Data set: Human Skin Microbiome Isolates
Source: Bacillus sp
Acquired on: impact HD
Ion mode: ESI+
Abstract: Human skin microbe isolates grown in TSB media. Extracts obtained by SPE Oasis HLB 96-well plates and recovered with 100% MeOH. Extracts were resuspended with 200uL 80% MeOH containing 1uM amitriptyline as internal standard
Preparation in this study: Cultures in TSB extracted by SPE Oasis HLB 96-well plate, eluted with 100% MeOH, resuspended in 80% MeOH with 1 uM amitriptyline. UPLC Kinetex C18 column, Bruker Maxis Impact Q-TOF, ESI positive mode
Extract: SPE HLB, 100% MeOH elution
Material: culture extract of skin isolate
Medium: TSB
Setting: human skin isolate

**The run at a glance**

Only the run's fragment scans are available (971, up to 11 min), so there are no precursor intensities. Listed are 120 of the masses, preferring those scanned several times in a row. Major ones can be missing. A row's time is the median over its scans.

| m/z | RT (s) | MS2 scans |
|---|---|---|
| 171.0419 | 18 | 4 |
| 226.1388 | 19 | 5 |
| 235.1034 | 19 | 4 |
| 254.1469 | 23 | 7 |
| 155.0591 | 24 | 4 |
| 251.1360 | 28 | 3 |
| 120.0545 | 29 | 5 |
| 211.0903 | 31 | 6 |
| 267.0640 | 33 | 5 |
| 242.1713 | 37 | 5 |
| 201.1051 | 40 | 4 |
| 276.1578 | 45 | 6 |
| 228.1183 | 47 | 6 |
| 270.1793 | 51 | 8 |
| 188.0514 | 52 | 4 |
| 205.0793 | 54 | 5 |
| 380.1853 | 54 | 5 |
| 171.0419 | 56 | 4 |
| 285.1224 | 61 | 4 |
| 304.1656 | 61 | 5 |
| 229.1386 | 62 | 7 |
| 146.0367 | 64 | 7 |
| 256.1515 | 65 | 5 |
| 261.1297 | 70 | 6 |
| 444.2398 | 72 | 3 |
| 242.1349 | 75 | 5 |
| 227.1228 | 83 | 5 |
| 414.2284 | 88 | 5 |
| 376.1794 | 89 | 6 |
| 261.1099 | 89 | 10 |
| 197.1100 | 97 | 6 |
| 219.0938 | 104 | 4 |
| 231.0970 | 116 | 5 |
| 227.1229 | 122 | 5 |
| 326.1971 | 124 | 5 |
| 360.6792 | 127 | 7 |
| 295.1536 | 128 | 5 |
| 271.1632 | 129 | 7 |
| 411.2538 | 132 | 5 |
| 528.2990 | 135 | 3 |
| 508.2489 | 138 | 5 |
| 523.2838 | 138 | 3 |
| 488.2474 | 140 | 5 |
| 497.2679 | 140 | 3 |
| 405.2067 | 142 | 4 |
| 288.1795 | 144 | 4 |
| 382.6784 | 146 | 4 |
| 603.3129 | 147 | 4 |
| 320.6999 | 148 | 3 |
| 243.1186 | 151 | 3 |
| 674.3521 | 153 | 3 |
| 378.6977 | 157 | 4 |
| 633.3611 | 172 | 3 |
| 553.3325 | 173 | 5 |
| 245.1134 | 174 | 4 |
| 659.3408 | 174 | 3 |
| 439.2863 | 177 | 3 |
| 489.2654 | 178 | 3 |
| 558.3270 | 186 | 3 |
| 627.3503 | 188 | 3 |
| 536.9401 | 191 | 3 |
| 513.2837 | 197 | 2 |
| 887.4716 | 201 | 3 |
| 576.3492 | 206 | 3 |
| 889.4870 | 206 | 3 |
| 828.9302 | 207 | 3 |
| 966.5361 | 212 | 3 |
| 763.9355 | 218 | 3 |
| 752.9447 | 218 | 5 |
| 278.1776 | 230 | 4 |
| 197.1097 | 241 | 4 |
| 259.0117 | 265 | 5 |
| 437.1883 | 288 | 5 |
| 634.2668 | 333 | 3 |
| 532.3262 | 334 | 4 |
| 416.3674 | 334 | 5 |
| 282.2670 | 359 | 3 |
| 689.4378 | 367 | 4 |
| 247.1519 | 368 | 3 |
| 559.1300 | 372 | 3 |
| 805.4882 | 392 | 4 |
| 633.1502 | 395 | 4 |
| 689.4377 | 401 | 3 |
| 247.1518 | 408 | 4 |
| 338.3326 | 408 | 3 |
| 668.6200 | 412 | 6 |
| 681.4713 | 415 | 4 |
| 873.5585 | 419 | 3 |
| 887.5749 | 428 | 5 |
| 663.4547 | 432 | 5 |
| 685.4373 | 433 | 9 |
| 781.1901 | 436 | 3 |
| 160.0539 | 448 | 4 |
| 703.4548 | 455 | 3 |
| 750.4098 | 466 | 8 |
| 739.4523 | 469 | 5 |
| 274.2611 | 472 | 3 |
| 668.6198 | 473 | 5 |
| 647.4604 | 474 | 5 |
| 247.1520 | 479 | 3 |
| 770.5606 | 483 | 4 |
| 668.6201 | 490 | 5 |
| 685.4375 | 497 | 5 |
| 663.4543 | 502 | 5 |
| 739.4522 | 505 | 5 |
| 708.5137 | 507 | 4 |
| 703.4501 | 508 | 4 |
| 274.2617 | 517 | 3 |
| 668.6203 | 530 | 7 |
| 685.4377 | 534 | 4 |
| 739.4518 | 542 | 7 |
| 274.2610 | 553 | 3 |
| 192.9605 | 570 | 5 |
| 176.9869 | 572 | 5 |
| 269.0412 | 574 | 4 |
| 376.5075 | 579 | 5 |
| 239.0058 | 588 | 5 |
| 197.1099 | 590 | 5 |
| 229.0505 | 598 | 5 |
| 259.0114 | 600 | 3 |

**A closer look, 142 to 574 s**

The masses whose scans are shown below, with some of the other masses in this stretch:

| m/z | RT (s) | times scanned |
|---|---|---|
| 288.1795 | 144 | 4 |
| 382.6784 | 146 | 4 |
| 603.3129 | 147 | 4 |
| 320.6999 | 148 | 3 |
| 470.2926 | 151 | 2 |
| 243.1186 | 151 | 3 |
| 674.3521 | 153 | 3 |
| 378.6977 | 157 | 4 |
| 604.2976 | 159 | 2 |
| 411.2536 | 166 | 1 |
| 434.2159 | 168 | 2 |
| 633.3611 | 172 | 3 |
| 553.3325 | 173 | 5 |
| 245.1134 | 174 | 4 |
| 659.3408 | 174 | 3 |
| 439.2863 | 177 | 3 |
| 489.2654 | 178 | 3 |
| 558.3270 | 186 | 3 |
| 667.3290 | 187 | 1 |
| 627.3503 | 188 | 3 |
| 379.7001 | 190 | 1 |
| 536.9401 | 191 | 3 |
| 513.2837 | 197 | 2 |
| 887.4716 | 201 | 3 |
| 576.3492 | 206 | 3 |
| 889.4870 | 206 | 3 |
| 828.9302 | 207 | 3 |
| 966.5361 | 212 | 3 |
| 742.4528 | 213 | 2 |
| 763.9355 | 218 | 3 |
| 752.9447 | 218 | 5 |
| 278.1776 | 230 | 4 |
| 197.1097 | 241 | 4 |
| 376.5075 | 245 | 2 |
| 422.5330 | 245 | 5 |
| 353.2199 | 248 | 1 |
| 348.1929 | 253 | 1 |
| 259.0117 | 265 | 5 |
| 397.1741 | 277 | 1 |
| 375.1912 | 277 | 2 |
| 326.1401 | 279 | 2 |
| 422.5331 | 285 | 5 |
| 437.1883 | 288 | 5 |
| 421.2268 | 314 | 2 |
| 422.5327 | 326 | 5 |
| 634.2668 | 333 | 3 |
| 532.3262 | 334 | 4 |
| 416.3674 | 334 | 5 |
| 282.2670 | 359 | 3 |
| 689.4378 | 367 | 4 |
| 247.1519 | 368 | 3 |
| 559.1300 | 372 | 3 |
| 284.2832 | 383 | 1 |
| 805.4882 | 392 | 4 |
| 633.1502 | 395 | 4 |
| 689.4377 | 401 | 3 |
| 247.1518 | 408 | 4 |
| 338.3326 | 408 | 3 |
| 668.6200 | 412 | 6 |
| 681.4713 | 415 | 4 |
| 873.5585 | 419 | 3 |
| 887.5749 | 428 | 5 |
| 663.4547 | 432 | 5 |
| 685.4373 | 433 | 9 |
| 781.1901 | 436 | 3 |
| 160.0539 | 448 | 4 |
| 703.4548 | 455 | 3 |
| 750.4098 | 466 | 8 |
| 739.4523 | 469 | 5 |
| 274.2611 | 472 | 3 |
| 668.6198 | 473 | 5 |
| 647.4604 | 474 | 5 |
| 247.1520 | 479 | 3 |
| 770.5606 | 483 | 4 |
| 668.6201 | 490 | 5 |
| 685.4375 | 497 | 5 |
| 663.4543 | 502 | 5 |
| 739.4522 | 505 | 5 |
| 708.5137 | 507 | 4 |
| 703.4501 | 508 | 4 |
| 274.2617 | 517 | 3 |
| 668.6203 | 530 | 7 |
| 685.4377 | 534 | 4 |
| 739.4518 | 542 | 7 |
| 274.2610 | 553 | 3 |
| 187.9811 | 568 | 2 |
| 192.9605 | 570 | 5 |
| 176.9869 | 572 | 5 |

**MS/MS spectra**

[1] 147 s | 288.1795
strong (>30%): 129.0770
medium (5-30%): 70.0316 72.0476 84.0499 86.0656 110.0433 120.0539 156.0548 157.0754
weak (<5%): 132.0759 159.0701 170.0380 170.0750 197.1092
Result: Likely magnesium adduct ion: MgC13H28O5+.

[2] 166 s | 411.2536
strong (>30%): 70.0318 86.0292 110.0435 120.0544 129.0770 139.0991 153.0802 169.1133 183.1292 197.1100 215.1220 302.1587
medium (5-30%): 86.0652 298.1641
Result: No confident formula. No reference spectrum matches.

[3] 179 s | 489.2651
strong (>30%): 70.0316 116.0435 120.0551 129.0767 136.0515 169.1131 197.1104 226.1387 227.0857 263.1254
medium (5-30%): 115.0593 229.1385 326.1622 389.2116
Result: Fragments with one fitting formula: 120.0551 C6H6N3+. No confident formula. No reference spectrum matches.

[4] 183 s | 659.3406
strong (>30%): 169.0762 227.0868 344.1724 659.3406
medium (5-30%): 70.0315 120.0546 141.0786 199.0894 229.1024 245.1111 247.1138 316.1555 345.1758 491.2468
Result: Ion formula probably C32H47N6O9+. The call may need more than this one scan.
Peak formulas, by exact mass:
m/z 169.0762 C11H9N2+
m/z 227.0868 C6H15N2O7+
m/z 229.1024 C6H17N2O7+
m/z 316.1555 C19H18N5+
m/z 344.1724 C17H22N5O3+
m/z 491.2468 C19H35N6O9+ loss of C13H12
m/z 659.3406 C32H47N6O9+ precursor
Possible structures for C32H46N6O9 [M+H]+ (probability):
CC(N)C(=O)N1CCCC1C(=O)NC(Cc1ccccc1)C(=O)N1CCCC1C(=O)NC(CCC(=O)O)C(=O)NC(C(=O)O)C(C)C (in silico): 0.15
none of these: 0.85

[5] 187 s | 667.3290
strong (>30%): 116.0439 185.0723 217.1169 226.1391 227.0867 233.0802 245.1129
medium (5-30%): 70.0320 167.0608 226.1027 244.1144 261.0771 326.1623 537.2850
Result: Fragments with one fitting formula: 167.0608 C11H7N2+. No confident formula. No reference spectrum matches.

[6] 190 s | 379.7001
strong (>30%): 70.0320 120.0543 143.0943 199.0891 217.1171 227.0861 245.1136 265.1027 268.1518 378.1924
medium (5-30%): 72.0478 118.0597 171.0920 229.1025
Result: Fragments with one fitting formula: 171.0920 C11H11N2+. No confident formula. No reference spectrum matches.

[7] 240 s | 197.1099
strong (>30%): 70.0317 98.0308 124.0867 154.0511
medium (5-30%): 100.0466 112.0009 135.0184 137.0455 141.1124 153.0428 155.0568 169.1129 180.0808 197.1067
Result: No confident formula. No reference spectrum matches.

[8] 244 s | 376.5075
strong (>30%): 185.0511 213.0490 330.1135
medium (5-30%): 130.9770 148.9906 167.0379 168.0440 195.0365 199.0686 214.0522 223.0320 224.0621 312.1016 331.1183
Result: Reads as inorganic or metal-containing ion. A better scan would help confirm this.

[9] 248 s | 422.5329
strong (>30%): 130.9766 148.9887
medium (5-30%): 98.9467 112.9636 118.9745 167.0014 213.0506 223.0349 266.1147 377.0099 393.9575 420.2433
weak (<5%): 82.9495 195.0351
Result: Reads as inorganic or metal-containing ion.

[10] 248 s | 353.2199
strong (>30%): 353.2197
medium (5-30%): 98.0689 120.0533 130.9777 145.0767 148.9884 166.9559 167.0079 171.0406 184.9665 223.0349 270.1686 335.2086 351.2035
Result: Neutral losses: H2O to 335.2086. Fragments with one fitting formula: 171.0406 C6H7N2O4+. No confident formula. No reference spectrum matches.

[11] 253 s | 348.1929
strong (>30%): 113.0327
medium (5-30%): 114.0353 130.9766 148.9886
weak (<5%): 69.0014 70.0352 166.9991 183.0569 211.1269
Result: Ion formula probably C18H26N3O4+. This ion alone may not settle the call. Some main peaks are unassigned, so the spectrum may be mixed.

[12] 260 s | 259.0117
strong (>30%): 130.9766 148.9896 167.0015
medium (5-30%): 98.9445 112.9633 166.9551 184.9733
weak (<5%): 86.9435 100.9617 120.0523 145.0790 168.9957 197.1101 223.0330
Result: Reads as inorganic or metal-containing ion. A better scan would help confirm this.

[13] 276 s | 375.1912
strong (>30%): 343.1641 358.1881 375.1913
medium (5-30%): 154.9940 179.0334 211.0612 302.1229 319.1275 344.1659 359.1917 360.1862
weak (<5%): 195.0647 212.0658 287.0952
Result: Neutral losses: CH4O to 343.1641, C4H8 to 319.1275. No confident formula. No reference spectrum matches.

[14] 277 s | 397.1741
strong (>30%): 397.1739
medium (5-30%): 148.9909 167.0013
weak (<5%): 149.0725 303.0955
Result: Ion formula probably C20H26N2NaO5+. A better scan would help confirm this.

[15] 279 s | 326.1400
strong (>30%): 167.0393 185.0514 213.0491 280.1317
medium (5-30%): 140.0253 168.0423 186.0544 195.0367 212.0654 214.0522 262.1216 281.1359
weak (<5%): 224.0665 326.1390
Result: Ion formula probably C19H20NO4+. Some main peaks are unassigned, so the spectrum may be mixed.

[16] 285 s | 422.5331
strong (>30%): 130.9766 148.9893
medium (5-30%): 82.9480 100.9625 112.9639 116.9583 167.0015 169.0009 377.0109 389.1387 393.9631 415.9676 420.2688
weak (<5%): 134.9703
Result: Reads as inorganic or metal-containing ion.

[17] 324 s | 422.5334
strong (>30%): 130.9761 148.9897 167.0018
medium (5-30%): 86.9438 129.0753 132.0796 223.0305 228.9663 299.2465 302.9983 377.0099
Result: Reads as inorganic or metal-containing ion.

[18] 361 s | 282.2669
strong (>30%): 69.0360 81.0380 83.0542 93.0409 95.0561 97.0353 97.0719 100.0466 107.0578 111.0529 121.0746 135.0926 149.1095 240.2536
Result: No confident formula. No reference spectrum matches.

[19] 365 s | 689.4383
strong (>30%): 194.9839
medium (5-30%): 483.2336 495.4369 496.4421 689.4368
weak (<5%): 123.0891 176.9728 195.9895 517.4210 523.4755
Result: Ion formula probably C34H67NaO10P+.
Peak formulas, by exact mass:
m/z 483.2336 C19H41NaO10P+
m/z 495.4369 C29H60NaO4+ loss of C5H7O6P
m/z 689.4368 C34H67NaO10P+ precursor

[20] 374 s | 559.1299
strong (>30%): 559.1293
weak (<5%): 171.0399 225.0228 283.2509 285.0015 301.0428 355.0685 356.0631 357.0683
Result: Ion formula probably C26H25ClN6NaO3S+. A better scan would help confirm this.
Peak formulas, by exact mass:
m/z 355.0685 C14H13ClN6NaO2+
m/z 559.1293 C26H25ClN6NaO3S+ precursor
Possible structures for C26H25ClN6O3S [M+Na]+ (probability):
N#CCCN(C1CCCC1)S(=O)(=O)c1ccc(Nc2ncc3c(n2)-c2ccc(Cl)cc2NC(=O)C3)cc1: 0.08
[C-]#[N+]CCN(C1CCCC1)S(=O)(=O)c1ccc(Nc2ncc3c(n2)-c2ccc(Cl)cc2NC(=O)C3)cc1: 0.03
none of these: 0.89

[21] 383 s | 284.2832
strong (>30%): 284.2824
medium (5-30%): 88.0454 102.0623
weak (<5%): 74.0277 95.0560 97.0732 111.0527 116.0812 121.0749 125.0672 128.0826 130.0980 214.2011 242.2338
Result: No confident formula. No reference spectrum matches.

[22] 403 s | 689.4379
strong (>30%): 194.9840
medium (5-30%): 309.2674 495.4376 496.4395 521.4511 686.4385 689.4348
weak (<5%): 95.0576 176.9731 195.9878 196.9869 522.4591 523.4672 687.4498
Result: Ion formula probably C34H67NaO10P+.
Peak formulas, by exact mass:
m/z 495.4376 C29H60NaO4+ loss of C5H7O6P
m/z 689.4348 C34H67NaO10P+ precursor

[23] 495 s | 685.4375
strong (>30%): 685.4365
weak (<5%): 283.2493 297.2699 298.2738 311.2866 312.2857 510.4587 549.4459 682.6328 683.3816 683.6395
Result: [M+Na]+ of C42H63O4P; best candidate, uncertain: Tris(2,4-di-tert-butylphenyl)phosphate, CC(C)(C)c1ccc(OP(=O)(Oc2ccc(C(C)(C)C)cc2C(C)(C)C)Oc2ccc(C(C)(C)C)cc2C(C)(C)C)c(C(C)(C)C)c1. Class: Organic phosphoric acids and derivatives. This ion alone may not settle the call.
Peak formulas, by exact mass:
m/z 549.4459 C41H57+
m/z 685.4365 C42H63NaO4P+ precursor

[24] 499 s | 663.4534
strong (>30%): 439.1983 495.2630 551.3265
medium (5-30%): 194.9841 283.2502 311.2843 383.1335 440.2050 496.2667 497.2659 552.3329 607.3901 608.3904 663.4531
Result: The ion is C42H64O4P+. A better scan would help confirm this.

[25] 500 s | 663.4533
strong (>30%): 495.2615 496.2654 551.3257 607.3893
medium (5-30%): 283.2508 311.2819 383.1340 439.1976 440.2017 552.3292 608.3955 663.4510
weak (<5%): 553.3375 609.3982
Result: The ion is C42H64O4P+. A better scan would help confirm this.

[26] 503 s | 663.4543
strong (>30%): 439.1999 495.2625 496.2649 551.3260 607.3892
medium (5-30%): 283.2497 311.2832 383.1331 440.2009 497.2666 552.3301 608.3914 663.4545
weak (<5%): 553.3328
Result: The ion is C42H64O4P+. A better scan would help confirm this.

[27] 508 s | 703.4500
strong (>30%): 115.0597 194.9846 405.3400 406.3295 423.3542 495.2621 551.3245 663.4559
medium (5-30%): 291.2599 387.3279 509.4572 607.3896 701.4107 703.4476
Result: Ion formula probably C42H65NaO5P+. A better scan would help confirm this.

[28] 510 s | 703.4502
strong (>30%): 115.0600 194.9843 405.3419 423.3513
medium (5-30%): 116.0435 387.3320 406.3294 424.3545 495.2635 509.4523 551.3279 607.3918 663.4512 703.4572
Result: Ion formula probably C42H65NaO5P+. A better scan would help confirm this.

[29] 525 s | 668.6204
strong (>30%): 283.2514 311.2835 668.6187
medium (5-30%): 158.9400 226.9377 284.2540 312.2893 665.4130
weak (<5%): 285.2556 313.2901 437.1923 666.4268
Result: Ion formula probably C41H82NO5+. The call may need more than this one scan.

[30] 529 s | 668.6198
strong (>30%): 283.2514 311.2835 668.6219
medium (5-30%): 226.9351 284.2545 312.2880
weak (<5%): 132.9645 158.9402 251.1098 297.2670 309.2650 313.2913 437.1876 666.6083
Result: Ion formula probably C41H82NO5+. The call may need more than this one scan.

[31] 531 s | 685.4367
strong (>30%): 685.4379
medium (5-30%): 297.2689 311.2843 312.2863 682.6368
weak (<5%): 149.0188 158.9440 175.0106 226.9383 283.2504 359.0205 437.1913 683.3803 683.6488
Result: The ion is C42H63NaO4P+. This ion alone may not settle the call.

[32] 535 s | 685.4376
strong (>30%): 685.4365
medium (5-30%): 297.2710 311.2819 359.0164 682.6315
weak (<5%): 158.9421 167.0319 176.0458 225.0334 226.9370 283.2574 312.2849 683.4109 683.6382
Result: The ion is C42H63NaO4P+. This ion alone may not settle the call.

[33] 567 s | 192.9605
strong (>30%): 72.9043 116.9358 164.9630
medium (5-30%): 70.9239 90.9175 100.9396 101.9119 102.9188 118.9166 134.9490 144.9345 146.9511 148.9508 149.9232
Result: Reads as inorganic or metal-containing ion.

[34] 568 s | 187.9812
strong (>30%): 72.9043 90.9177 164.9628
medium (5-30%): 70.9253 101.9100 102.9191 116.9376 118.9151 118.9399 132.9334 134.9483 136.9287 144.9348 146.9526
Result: Reads as inorganic or metal-containing ion.

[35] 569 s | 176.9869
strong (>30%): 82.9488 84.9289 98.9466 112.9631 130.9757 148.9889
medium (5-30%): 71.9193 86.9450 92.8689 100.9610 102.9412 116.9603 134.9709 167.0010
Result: Reads as inorganic or metal-containing ion.

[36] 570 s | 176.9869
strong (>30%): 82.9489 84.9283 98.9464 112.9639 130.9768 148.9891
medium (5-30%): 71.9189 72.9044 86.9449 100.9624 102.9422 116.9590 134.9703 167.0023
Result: Reads as inorganic or metal-containing ion.

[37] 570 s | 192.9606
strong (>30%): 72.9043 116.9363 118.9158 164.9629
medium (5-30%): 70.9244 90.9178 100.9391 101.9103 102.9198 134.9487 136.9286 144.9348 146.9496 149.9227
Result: Reads as inorganic or metal-containing ion.

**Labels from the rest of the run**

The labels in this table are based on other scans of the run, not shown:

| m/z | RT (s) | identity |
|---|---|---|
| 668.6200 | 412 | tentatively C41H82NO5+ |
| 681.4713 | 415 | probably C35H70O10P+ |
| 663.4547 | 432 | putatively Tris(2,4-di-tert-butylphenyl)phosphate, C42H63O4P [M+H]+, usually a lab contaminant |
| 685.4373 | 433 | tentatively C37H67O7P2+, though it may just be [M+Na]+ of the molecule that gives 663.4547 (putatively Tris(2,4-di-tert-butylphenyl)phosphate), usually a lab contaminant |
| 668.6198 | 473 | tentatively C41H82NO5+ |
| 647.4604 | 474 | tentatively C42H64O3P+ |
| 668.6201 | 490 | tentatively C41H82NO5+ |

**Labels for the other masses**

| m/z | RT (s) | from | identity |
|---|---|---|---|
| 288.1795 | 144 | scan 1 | probably a magnesium adduct ion |
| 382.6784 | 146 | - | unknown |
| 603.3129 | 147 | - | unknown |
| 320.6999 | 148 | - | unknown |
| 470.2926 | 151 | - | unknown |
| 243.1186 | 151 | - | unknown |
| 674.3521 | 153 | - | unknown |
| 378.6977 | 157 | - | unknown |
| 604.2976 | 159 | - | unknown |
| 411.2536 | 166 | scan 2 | unknown |
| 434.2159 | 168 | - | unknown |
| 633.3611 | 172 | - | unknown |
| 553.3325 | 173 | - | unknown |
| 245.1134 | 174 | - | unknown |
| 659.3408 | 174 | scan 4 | tentatively C32H47N6O9+ |
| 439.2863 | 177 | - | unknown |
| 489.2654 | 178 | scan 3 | unknown |
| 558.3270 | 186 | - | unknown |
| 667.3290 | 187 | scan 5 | unknown |
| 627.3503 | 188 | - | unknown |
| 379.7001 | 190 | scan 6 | unknown |
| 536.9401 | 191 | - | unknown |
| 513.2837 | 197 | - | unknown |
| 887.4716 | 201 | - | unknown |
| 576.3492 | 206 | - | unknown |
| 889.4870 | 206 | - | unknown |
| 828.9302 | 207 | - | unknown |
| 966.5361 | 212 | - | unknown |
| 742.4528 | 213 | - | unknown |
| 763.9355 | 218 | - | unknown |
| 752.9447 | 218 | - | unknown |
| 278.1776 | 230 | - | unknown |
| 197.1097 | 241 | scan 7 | unknown |
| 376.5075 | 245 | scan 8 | probably an inorganic or metal-containing ion |
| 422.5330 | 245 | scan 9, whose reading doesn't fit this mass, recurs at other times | unknown (perhaps background, or a peak's tail) |
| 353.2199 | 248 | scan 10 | unknown |
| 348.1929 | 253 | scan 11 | tentatively C18H26N3O4+ (the spectrum may be mixed) |
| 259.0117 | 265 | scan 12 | probably an inorganic or metal-containing ion |
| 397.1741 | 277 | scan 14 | tentatively C20H26N2NaO5+ |
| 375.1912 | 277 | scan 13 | unknown |
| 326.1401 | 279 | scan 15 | tentatively C19H20NO4+ (the spectrum may be mixed) |
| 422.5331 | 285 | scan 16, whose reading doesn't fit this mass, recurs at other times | unknown (perhaps background, or a peak's tail) |
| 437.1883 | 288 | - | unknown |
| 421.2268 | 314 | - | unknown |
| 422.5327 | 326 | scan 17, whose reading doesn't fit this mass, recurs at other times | unknown (perhaps background, or a peak's tail) |
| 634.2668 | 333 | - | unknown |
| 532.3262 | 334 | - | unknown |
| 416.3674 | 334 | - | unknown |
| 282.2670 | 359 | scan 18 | unknown |
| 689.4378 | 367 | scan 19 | tentatively C34H67NaO10P+ |
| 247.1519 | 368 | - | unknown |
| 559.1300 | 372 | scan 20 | tentatively C26H25ClN6NaO3S+ |
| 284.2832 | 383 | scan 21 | unknown |
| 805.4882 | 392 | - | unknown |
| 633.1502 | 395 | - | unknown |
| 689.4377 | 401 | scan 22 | tentatively C34H67NaO10P+ |
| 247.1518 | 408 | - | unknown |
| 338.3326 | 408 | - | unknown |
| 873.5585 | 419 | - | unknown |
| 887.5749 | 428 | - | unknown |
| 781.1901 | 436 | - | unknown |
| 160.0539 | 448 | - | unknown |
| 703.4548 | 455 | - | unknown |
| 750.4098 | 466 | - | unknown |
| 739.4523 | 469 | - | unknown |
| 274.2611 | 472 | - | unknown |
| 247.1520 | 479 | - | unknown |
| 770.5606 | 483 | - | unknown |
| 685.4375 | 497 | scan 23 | tentatively Tris(2,4-di-tert-butylphenyl)phosphate, C42H63O4P [M+Na]+, usually a lab contaminant |
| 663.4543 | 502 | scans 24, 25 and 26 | probably C42H64O4P+ |
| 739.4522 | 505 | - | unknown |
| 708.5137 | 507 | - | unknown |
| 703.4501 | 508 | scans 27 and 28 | tentatively C42H65NaO5P+ |
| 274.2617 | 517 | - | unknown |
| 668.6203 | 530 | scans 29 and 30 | tentatively C41H82NO5+ |
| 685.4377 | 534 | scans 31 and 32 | probably C42H63NaO4P+ |
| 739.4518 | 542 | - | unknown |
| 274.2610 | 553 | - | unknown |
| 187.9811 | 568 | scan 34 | probably an inorganic or metal-containing ion |
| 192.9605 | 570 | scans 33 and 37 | probably an inorganic or metal-containing ion |
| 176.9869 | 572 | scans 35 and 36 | probably an inorganic or metal-containing ion |